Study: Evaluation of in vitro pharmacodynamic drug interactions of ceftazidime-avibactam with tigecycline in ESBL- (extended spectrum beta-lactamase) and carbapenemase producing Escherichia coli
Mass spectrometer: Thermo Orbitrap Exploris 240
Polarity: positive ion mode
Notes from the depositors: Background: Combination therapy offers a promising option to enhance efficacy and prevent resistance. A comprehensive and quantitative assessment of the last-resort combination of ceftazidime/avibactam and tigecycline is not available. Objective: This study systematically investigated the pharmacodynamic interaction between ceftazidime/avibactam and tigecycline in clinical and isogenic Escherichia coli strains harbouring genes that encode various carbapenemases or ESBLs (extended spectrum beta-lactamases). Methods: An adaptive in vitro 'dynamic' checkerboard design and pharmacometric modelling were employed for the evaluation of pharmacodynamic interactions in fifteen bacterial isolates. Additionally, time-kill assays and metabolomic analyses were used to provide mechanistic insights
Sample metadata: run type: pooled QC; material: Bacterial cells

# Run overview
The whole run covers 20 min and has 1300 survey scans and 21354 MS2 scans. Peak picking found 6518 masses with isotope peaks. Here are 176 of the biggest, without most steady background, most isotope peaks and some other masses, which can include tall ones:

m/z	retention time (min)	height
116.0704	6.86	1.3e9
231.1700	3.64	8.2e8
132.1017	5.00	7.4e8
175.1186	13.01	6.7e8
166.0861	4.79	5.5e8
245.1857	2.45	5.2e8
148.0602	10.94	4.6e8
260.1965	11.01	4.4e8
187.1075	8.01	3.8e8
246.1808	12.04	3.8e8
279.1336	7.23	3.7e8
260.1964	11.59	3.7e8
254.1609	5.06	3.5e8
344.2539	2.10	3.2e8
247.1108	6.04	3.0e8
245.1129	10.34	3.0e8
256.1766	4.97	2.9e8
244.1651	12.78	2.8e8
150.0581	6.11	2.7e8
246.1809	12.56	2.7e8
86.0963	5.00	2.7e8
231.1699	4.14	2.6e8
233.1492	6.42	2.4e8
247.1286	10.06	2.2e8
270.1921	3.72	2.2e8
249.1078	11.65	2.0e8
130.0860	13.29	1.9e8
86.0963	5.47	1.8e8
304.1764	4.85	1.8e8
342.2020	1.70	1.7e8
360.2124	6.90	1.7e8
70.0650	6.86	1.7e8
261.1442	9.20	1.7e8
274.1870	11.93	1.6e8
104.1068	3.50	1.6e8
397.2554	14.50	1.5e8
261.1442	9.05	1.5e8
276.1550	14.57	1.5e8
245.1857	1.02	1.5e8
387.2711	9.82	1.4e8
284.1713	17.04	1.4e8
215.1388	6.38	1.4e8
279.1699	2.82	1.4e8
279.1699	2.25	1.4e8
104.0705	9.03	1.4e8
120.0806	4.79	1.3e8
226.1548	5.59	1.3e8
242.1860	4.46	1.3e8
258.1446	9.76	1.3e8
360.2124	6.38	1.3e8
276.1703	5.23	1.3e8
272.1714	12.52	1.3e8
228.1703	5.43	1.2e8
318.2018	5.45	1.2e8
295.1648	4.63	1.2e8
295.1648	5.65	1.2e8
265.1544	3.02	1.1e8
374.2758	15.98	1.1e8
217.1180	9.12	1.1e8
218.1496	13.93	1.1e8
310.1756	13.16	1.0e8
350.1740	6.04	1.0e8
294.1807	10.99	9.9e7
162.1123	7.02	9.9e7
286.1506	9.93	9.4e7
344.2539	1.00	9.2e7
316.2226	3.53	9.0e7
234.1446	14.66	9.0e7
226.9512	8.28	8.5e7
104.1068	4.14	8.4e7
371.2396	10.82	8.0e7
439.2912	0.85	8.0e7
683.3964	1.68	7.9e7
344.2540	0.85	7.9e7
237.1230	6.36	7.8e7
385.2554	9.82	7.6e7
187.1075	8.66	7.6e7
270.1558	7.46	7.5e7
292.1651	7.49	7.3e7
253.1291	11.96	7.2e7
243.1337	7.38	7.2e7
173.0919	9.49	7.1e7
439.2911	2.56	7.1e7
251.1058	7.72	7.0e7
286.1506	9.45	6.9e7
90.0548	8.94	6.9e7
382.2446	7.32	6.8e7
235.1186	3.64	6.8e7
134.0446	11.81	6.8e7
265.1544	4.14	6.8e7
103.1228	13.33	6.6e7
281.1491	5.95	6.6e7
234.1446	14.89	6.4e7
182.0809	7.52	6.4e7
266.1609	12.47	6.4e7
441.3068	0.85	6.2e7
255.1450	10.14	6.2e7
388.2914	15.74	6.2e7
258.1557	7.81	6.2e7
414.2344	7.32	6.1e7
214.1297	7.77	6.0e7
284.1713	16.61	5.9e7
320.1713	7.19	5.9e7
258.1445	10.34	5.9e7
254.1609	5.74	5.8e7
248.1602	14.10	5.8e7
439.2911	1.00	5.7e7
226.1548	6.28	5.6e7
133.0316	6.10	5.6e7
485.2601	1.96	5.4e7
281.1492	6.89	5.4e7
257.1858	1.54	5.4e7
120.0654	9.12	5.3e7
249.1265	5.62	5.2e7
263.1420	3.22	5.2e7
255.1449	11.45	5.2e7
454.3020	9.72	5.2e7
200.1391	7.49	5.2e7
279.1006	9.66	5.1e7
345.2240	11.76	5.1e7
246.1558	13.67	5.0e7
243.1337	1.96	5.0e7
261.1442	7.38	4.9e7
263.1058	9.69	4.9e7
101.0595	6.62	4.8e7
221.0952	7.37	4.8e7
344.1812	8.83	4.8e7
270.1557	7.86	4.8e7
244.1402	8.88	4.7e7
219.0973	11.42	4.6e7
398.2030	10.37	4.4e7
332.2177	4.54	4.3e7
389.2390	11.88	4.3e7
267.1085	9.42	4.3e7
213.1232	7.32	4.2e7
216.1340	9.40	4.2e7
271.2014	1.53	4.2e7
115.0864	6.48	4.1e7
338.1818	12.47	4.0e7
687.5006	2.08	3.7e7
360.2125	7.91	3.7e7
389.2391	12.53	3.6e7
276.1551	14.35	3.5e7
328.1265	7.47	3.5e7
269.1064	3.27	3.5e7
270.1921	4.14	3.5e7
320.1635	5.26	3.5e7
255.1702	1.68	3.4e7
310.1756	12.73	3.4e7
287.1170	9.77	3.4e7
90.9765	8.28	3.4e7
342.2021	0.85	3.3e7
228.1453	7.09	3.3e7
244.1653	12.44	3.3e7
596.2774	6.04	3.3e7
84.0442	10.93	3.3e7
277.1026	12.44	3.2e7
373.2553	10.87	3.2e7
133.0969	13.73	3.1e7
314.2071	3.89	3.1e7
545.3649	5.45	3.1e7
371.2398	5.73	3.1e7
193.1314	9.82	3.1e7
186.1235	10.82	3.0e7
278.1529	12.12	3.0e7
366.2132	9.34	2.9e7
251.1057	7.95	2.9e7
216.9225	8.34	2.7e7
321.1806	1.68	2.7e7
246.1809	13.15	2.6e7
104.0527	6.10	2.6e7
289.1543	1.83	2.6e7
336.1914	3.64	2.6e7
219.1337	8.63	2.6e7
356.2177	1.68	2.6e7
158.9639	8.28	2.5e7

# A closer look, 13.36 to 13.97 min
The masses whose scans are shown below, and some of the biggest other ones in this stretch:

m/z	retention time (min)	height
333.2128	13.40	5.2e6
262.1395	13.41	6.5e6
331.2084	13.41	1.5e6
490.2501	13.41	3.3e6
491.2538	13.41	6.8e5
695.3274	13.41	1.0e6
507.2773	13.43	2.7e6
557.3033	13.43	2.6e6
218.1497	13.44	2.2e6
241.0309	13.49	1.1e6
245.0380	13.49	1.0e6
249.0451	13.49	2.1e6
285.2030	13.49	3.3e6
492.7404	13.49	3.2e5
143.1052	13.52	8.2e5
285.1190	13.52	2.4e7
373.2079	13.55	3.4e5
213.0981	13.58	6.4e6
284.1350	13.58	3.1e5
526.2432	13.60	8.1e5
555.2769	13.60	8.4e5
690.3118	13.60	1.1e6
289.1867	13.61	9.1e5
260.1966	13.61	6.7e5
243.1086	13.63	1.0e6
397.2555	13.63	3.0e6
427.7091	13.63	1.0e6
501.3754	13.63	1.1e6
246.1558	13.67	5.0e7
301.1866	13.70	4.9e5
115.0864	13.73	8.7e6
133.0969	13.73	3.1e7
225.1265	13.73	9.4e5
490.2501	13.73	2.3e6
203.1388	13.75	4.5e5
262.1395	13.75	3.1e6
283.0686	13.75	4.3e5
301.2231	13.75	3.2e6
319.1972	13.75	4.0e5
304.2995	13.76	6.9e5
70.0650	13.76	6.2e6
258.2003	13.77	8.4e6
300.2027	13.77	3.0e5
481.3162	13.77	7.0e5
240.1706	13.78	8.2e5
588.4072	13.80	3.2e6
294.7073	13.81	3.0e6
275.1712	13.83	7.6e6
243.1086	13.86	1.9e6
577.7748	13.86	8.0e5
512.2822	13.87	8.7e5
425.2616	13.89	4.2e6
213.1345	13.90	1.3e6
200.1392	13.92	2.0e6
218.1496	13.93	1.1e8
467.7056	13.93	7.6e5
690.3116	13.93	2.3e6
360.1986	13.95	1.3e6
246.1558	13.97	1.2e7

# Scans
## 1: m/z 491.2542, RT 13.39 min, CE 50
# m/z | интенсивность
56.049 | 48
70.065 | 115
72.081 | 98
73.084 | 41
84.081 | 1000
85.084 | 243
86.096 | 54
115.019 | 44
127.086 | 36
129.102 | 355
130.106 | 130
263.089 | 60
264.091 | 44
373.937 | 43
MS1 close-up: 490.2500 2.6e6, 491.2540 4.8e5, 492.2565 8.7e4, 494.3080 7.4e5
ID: C20H36N5O9+; most likely C20H35N5O9 as [M+H]+. No structure assigned. The selected precursor is its M+1 isotope peak.

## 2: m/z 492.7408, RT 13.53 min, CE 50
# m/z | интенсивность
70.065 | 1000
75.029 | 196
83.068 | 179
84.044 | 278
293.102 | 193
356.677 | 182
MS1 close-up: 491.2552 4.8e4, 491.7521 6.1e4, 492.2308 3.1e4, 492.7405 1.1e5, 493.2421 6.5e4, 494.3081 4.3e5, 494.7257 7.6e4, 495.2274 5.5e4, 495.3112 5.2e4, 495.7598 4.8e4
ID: By mass alone: 84.044 C4H6NO+, 70.065 C4H8N+. Possible markers: 84.044 (glutamate or glutamine fragment), 70.065 (proline immonium).

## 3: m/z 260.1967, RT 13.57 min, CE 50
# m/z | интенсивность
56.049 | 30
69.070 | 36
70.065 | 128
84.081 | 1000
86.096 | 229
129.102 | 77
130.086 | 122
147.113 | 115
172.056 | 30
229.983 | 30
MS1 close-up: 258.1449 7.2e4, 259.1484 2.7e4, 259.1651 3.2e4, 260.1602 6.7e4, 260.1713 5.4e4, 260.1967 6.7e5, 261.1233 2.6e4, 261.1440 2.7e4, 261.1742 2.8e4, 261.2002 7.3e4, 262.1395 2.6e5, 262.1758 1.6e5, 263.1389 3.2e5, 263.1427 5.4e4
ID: C12H26N3O3+; most likely C12H25N3O3 as [M+H]+. No structure assigned.
Assigned peaks: m/z 147.113 C6H15N2O2+ (loss of C6H11NO) | m/z 130.086 C6H12NO2+ (loss of C6H14N2O) | m/z 129.102 C6H13N2O+ (loss of C6H13NO2) | m/z 86.096 C5H12N+ (loss of C7H14N2O3) | m/z 84.081 C5H10N+ (loss of C7H16N2O3) | m/z 70.065 C4H8N+ (loss of C8H18N2O3)

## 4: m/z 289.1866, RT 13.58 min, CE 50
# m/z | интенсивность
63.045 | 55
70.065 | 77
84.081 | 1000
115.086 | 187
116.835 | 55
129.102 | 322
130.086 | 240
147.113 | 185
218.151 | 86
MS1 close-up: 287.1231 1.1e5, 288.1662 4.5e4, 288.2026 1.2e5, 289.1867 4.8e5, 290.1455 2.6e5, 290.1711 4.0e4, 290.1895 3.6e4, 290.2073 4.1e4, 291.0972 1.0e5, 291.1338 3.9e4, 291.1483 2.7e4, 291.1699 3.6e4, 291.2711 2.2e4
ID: C12H25N4O4+; most likely C12H24N4O4 as [M+H]+. No structure assigned.
Assigned peaks: m/z 147.113 C6H15N2O2+ (loss of C6H10N2O2) | m/z 130.086 C6H12NO2+ (loss of C6H13N3O2) | m/z 129.102 C6H13N2O+ (loss of C6H12N2O3) | m/z 115.086 C5H11N2O+ (loss of C7H14N2O3) | m/z 84.081 C5H10N+ | m/z 70.065 C4H8N+ | m/z 63.045 C2H7O2+
Structure candidates for C12H24N4O4 [M+H]+, most likely first: alanylalanyllysine, CC(N)C(=O)NC(C)C(=O)NC(CCCCN)C(=O)O (42%) | none of these (58%)

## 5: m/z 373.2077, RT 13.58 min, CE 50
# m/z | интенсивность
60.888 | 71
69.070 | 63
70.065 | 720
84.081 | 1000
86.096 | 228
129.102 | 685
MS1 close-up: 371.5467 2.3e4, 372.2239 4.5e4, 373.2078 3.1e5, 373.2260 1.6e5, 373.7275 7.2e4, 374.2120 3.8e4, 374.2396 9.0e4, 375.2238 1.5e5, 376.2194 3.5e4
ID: Tentative composition C16H29N4O6+.
Assigned peaks: m/z 129.102 C6H13N2O+ | m/z 86.096 C5H12N+ | m/z 84.081 C5H10N+ | m/z 70.065 C4H8N+ | m/z 69.070 C5H9+

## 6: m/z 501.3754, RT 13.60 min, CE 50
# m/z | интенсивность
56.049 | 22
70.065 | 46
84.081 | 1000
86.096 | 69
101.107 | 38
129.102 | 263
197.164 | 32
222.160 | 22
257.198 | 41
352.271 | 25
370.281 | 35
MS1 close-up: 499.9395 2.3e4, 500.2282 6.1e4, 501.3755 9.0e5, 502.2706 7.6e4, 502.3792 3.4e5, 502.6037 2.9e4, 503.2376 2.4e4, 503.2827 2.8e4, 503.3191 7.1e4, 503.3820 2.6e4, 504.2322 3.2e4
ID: Level 3: related to the [M+H]+ ion of a known compound, CC(C)CC(N)C(=O)NC(CO)C(=O)NC(CCCCN)C(=O)NC(CC(C)C)C(N)=O, with +C3H6 (+42.0470 Da). Formula C24H48N6O5, [M+H]+. Treat the relationship as a lead only.
Assigned peaks: m/z 222.160 C12H20N3O+ | m/z 197.164 C11H21N2O+ | m/z 129.102 C6H13N2O+ | m/z 101.107 C5H13N2+ | m/z 86.096 C5H12N+ | m/z 84.081 C5H10N+ | m/z 56.049 C3H6N+

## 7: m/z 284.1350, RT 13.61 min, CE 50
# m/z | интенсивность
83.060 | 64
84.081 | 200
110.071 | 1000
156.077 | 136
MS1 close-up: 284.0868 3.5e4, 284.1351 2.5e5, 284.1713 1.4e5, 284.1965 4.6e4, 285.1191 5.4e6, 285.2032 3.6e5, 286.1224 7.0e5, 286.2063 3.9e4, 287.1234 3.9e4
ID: C11H18N5O4+; most likely C11H17N5O4 as [M+H]+. No structure assigned.
Assigned peaks: m/z 156.077 C6H10N3O2+ (loss of C5H8N2O2) | m/z 110.071 C5H8N3+ (loss of C6H10N2O4) | m/z 84.081 C5H10N+ | m/z 83.060 C4H7N2+

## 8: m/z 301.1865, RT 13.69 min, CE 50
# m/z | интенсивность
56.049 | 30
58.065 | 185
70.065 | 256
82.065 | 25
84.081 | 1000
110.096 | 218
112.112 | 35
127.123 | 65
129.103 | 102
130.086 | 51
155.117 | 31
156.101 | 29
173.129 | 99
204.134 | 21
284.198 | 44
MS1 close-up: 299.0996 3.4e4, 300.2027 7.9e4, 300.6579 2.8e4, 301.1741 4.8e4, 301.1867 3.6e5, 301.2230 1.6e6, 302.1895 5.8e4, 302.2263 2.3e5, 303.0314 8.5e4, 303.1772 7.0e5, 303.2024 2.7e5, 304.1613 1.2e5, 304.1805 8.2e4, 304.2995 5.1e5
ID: C13H25N4O4+; most likely C13H24N4O4 as [M+H]+. No structure assigned.
Assigned peaks: m/z 173.129 C8H17N2O2+ (loss of C5H8N2O2) | m/z 130.086 C6H12NO2+ (loss of C7H13N3O2) | m/z 129.103 C6H13N2O+ (loss of C7H12N2O3) | m/z 127.123 C7H15N2+ (loss of C6H10N2O4) | m/z 110.096 C7H12N+ (loss of C6H13N3O4) | m/z 84.081 C5H10N+ | m/z 70.065 C4H8N+ | m/z 58.065 C3H8N+

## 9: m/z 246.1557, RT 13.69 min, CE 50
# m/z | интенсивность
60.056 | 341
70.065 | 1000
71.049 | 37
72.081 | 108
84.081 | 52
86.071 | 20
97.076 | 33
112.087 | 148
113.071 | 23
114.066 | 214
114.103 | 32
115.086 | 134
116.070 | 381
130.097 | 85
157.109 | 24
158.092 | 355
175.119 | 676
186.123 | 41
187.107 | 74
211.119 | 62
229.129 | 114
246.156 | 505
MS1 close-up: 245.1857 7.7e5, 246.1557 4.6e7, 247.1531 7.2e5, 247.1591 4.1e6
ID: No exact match. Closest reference: Valylarginine, CC(C)C(N)C(=O)NC(CCCN=C(N)N)C(=O)O ([M+H]+ 274.1874), shifted by -28.0313 (-C2H4). So [M+H]+ of C9H19N5O3. The link is tentative.
Assigned peaks: m/z 246.156 C9H20N5O3+ precursor | m/z 229.129 C9H17N4O3+ (loss of NH3) | m/z 211.119 C9H15N4O2+ (loss of H2O + NH3) | m/z 187.107 C8H15N2O3+ (loss of CH5N3) | m/z 186.123 C8H16N3O2+ (loss of CH4N2O) | m/z 175.119 C6H15N4O2+ (loss of C3H5NO) | m/z 158.092 C6H12N3O2+ (loss of C3H8N2O) | m/z 157.109 C6H13N4O+ (loss of C3H7NO2) | m/z 130.097 C5H12N3O+ (loss of C4H8N2O2) | m/z 116.070 C5H10NO2+ (loss of C4H10N4O) | m/z 115.086 C5H11N2O+ (loss of C4H9N3O2) | m/z 114.103 C5H12N3+ (loss of C4H8N2O3) | m/z 114.066 C4H8N3O+ (loss of C5H12N2O2) | m/z 113.071 C5H9N2O+ (loss of C4H11N3O2) | m/z 112.087 C5H10N3+ (loss of C4H10N2O3) | m/z 86.071 C3H8N3+ (loss of C6H12N2O3) | m/z 84.081 C5H10N+ (loss of C4H10N4O3) | m/z 72.081 C4H10N+ (loss of C5H10N4O3) | m/z 70.065 C4H8N+ (loss of C5H12N4O3)

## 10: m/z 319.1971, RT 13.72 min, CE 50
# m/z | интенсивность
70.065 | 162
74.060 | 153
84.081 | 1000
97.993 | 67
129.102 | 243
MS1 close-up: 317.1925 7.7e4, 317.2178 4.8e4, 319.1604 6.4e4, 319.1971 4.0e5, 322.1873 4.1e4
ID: C13H27N4O5+; most likely C13H26N4O5 as [M+H]+. No structure assigned.
Assigned peaks: m/z 129.102 C6H13N2O+ (loss of C7H14N2O4) | m/z 84.081 C5H10N+ | m/z 74.060 C3H8NO+ | m/z 70.065 C4H8N+

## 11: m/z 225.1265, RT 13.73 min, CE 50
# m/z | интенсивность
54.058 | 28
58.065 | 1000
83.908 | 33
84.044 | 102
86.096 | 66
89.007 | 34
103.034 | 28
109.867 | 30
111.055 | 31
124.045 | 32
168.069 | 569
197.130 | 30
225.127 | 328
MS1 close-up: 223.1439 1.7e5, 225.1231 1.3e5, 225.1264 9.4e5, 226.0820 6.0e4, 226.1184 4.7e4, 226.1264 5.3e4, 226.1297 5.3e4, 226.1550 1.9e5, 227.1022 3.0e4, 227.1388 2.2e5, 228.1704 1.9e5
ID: Composition C8H21N2O3S+; not identified further.
Assigned peaks: m/z 225.127 C8H21N2O3S+ precursor | m/z 168.069 C5H14NO3S+ (loss of C3H7N) | m/z 86.096 C5H12N+ (loss of C3H9NO3S) | m/z 84.044 C4H6NO+ | m/z 58.065 C3H8N+ (loss of C5H13NO3S)

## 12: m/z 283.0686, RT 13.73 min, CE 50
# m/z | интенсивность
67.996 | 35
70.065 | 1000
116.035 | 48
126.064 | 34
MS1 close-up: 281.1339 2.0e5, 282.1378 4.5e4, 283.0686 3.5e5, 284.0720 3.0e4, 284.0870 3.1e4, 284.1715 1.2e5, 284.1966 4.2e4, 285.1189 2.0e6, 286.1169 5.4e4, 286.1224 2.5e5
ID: Composition C10H16KN2O5+; not identified further. This ion alone may not settle the call.
Assigned peaks: m/z 116.035 C4H6NO3+ (loss of C6H10KNO2) | m/z 70.065 C4H8N+

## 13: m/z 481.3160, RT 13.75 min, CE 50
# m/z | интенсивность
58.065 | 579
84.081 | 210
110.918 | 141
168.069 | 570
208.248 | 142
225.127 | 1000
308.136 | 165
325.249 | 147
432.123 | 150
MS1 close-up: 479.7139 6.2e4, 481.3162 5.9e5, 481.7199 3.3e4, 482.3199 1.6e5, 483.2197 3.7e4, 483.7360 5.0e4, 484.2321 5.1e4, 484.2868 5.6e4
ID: By mass alone: 84.081 C5H10N+, 58.065 C3H8N+. Possible markers: 84.081 (lysine or pipecolate immonium).

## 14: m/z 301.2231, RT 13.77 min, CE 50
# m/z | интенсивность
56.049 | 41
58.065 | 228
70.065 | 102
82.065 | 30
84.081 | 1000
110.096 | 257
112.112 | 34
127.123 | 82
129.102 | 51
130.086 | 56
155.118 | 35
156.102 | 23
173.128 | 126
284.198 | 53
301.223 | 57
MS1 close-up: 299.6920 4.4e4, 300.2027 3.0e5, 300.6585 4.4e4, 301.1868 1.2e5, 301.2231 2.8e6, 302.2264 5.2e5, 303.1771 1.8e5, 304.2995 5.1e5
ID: C14H29N4O3+; most likely C14H28N4O3 as [M+H]+. No structure assigned.
Assigned peaks: m/z 301.223 C14H29N4O3+ precursor | m/z 284.198 C14H26N3O3+ (loss of NH3) | m/z 173.128 C8H17N2O2+ (loss of C6H12N2O) | m/z 130.086 C6H12NO2+ (loss of C8H17N3O) | m/z 129.102 C6H13N2O+ (loss of C8H16N2O2) | m/z 127.123 C7H15N2+ (loss of C7H14N2O3) | m/z 110.096 C7H12N+ (loss of C7H17N3O3) | m/z 84.081 C5H10N+ | m/z 70.065 C4H8N+ | m/z 58.065 C3H8N+ | m/z 56.049 C3H6N+

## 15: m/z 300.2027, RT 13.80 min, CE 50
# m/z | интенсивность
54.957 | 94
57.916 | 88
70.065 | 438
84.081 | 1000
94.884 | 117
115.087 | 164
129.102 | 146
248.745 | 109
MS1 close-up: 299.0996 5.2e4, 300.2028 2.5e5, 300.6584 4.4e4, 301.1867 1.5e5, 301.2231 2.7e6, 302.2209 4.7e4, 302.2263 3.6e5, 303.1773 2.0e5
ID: C13H26N5O3+; most likely C13H25N5O3 as [M+H]+. No structure assigned.
Assigned peaks: m/z 129.102 C6H13N2O+ (loss of C7H13N3O2) | m/z 115.087 C5H11N2O+ (loss of C8H15N3O2) | m/z 84.081 C5H10N+ | m/z 70.065 C4H8N+
Structure candidates for C13H25N5O3 [M+H]+, most likely first: NCCCCC(NC(=O)C1CCCN1)C(=O)NCC(N)=O (12%) | NCCCCC(N)C(=O)NCC(=O)N1CCCC1C(N)=O (in silico) (10%) | NCCCCC(NC(=O)CN)C(=O)N1CCCC1C(N)=O (in silico) (3%) | none of these (75%)

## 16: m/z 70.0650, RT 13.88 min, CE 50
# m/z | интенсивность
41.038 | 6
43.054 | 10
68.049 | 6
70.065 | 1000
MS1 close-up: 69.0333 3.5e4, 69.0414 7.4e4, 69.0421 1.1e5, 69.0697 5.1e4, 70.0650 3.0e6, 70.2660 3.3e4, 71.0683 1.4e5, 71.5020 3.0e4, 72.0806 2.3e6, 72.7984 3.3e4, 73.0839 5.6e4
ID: Composition C4H8N+; not identified further. Possibly formed in the source.
Assigned peaks: m/z 70.065 C4H8N+ precursor | m/z 43.054 C3H7+ (loss of HCN) | m/z 41.038 C3H5+ (loss of CH3N)

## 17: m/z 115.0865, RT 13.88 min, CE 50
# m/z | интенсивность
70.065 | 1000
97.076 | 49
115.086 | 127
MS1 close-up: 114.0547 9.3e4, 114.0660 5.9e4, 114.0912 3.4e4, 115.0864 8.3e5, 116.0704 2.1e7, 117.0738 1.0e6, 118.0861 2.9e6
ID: Composition C5H11N2O+; not identified further.
Assigned peaks: m/z 115.086 C5H11N2O+ precursor | m/z 97.076 C5H9N2+ (loss of H2O) | m/z 70.065 C4H8N+ (loss of CH3NO)
Structure candidates, most likely first: 3-aminopiperidin-2-one, NC1CCCNC1=O as [M+H]+ (14%) | Ornithine, NCCCC(N)C(=O)O as [M+H-H2O]+ (14%) | prolinamide, NC(=O)C1CCCN1 as [M+H]+ (7%) | none of these (65%)

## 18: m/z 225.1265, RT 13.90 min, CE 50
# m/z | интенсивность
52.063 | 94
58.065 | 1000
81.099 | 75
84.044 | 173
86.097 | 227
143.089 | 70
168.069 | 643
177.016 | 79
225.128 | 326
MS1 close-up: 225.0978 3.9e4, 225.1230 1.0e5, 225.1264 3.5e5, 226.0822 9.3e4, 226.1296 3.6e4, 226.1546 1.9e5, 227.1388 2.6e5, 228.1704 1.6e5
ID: Composition C8H21N2O3S+; not identified further.
Assigned peaks: m/z 225.128 C8H21N2O3S+ precursor | m/z 168.069 C5H14NO3S+ (loss of C3H7N) | m/z 86.097 C5H12N+ (loss of C3H9NO3S) | m/z 84.044 C4H6NO+ | m/z 58.065 C3H8N+ (loss of C5H13NO3S)

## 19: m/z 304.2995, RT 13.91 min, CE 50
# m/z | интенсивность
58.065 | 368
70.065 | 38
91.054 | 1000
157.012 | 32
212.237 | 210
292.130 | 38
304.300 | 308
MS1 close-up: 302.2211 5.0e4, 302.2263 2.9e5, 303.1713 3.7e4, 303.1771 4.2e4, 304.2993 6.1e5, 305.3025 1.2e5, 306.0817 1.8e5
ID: Composition C21H38N+; not identified further.
Assigned peaks: m/z 304.300 C21H38N+ precursor | m/z 212.237 C14H30N+ (loss of C7H8) | m/z 91.054 C7H7+ | m/z 58.065 C3H8N+

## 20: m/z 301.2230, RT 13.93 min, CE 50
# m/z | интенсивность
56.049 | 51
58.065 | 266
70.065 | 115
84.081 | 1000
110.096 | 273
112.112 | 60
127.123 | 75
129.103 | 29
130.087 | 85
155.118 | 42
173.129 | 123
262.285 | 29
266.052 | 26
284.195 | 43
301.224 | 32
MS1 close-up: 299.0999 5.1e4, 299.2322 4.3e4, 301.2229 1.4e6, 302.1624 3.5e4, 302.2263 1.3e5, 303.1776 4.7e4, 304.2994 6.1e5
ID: C14H29N4O3+; most likely C14H28N4O3 as [M+H]+. No structure assigned.
Assigned peaks: m/z 301.224 C14H29N4O3+ precursor | m/z 173.129 C8H17N2O2+ (loss of C6H12N2O) | m/z 155.118 C8H15N2O+ (loss of C6H14N2O2) | m/z 130.087 C6H12NO2+ (loss of C8H17N3O) | m/z 127.123 C7H15N2+ (loss of C7H14N2O3) | m/z 112.112 C7H14N+ (loss of C7H15N3O3) | m/z 110.096 C7H12N+ (loss of C7H17N3O3) | m/z 84.081 C5H10N+ | m/z 70.065 C4H8N+ | m/z 58.065 C3H8N+ | m/z 56.049 C3H6N+

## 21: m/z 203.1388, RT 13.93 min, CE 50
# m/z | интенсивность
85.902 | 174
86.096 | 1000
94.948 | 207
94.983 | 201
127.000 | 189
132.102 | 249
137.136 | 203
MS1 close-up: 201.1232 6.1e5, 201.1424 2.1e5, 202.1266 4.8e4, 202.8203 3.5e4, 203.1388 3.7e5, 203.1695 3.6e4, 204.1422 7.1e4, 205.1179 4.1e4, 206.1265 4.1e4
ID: C9H19N2O3+; most likely C9H18N2O3 as [M+H]+. No structure assigned. Likely class: Carboxylic acids and derivatives.
Assigned peaks: m/z 132.102 C6H14NO2+ (loss of C3H5NO) | m/z 86.096 C5H12N+ (loss of C4H7NO3)
Structure candidates for C9H18N2O3 [M+H]+, most likely first: Ala-Ile, CCC(C)C(NC(=O)C(C)N)C(=O)O (27%) | Ala-Leu, CC(C)CC(NC(=O)C(C)N)C(=O)O (4%) | none of these (69%)

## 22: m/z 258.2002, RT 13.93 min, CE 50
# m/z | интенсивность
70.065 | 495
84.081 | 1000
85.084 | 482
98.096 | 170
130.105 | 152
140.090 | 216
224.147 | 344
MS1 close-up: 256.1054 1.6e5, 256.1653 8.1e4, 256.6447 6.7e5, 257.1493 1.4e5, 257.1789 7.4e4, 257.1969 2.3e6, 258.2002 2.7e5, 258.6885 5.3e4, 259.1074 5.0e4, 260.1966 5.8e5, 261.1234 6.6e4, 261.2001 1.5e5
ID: Composition C12H25N4O2+; not identified further. The selected precursor is its M+1 isotope peak.

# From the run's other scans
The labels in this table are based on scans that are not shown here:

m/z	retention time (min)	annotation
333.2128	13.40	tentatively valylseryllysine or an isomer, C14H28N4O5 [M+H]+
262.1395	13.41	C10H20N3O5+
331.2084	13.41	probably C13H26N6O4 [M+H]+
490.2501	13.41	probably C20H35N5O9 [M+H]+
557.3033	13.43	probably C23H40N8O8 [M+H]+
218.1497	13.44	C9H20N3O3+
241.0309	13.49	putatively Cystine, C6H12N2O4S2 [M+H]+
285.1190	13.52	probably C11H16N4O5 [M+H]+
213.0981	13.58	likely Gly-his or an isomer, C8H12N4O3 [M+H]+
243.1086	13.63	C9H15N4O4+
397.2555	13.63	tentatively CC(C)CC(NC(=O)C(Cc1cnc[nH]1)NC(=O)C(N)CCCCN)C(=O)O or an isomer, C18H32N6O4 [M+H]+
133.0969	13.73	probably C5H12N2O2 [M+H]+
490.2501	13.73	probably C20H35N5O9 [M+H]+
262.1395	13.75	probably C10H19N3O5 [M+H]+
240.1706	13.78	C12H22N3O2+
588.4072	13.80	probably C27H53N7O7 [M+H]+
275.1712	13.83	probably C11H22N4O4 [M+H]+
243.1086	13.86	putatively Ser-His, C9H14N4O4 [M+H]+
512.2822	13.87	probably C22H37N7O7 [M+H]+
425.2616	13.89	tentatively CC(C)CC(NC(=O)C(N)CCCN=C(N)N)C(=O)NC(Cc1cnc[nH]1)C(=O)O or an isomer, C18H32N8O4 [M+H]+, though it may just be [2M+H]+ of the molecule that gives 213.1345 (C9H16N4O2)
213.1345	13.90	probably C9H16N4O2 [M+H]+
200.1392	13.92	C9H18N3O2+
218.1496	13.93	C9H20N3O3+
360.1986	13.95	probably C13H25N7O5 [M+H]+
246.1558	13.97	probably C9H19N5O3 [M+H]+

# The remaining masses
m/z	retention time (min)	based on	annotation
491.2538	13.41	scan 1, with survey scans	probably an isotope peak of 490.2501
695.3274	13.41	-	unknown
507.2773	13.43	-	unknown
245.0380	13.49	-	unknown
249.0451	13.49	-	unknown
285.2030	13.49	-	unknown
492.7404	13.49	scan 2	unknown
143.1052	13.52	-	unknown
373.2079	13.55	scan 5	tentatively C16H29N4O6+
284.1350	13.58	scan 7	probably C11H17N5O4 [M+H]+
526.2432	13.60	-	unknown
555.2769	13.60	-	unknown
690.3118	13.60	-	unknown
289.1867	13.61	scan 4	probably C12H24N4O4 [M+H]+
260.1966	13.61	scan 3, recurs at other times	probably C12H25N3O3 [M+H]+ (perhaps background, or a peak's tail)
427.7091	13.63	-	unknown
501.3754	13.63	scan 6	probably C24H48N6O5 [M+H]+
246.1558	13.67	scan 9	probably C9H19N5O3 [M+H]+
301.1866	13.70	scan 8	probably C13H24N4O4 [M+H]+
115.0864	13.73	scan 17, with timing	probably [M+H-H2O]+ of the molecule that gives 133.0969 (C5H12N2O2)
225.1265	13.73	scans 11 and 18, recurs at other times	C8H21N2O3S+ (perhaps background, or a peak's tail)
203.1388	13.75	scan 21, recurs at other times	probably C9H18N2O3 [M+H]+ (perhaps background, or a peak's tail)
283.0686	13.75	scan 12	probably C10H16KN2O5+
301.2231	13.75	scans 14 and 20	probably C14H28N4O3 [M+H]+
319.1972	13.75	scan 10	probably C13H26N4O5 [M+H]+
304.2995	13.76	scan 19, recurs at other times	C21H38N+ (perhaps background, or a peak's tail)
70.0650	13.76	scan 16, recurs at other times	C4H8N+ (perhaps background, or a peak's tail)
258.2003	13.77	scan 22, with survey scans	probably an isotope peak of 257.1970
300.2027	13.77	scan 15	probably C13H25N5O3 [M+H]+
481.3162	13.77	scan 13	unknown
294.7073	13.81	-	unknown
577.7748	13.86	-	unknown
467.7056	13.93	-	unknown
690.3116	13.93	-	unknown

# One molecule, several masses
- At 13.73 min, 2 masses probably come from one molecule, C5H12N2O2: 133.0969 [M+H]+ and 115.0864 [M+H-H2O]+.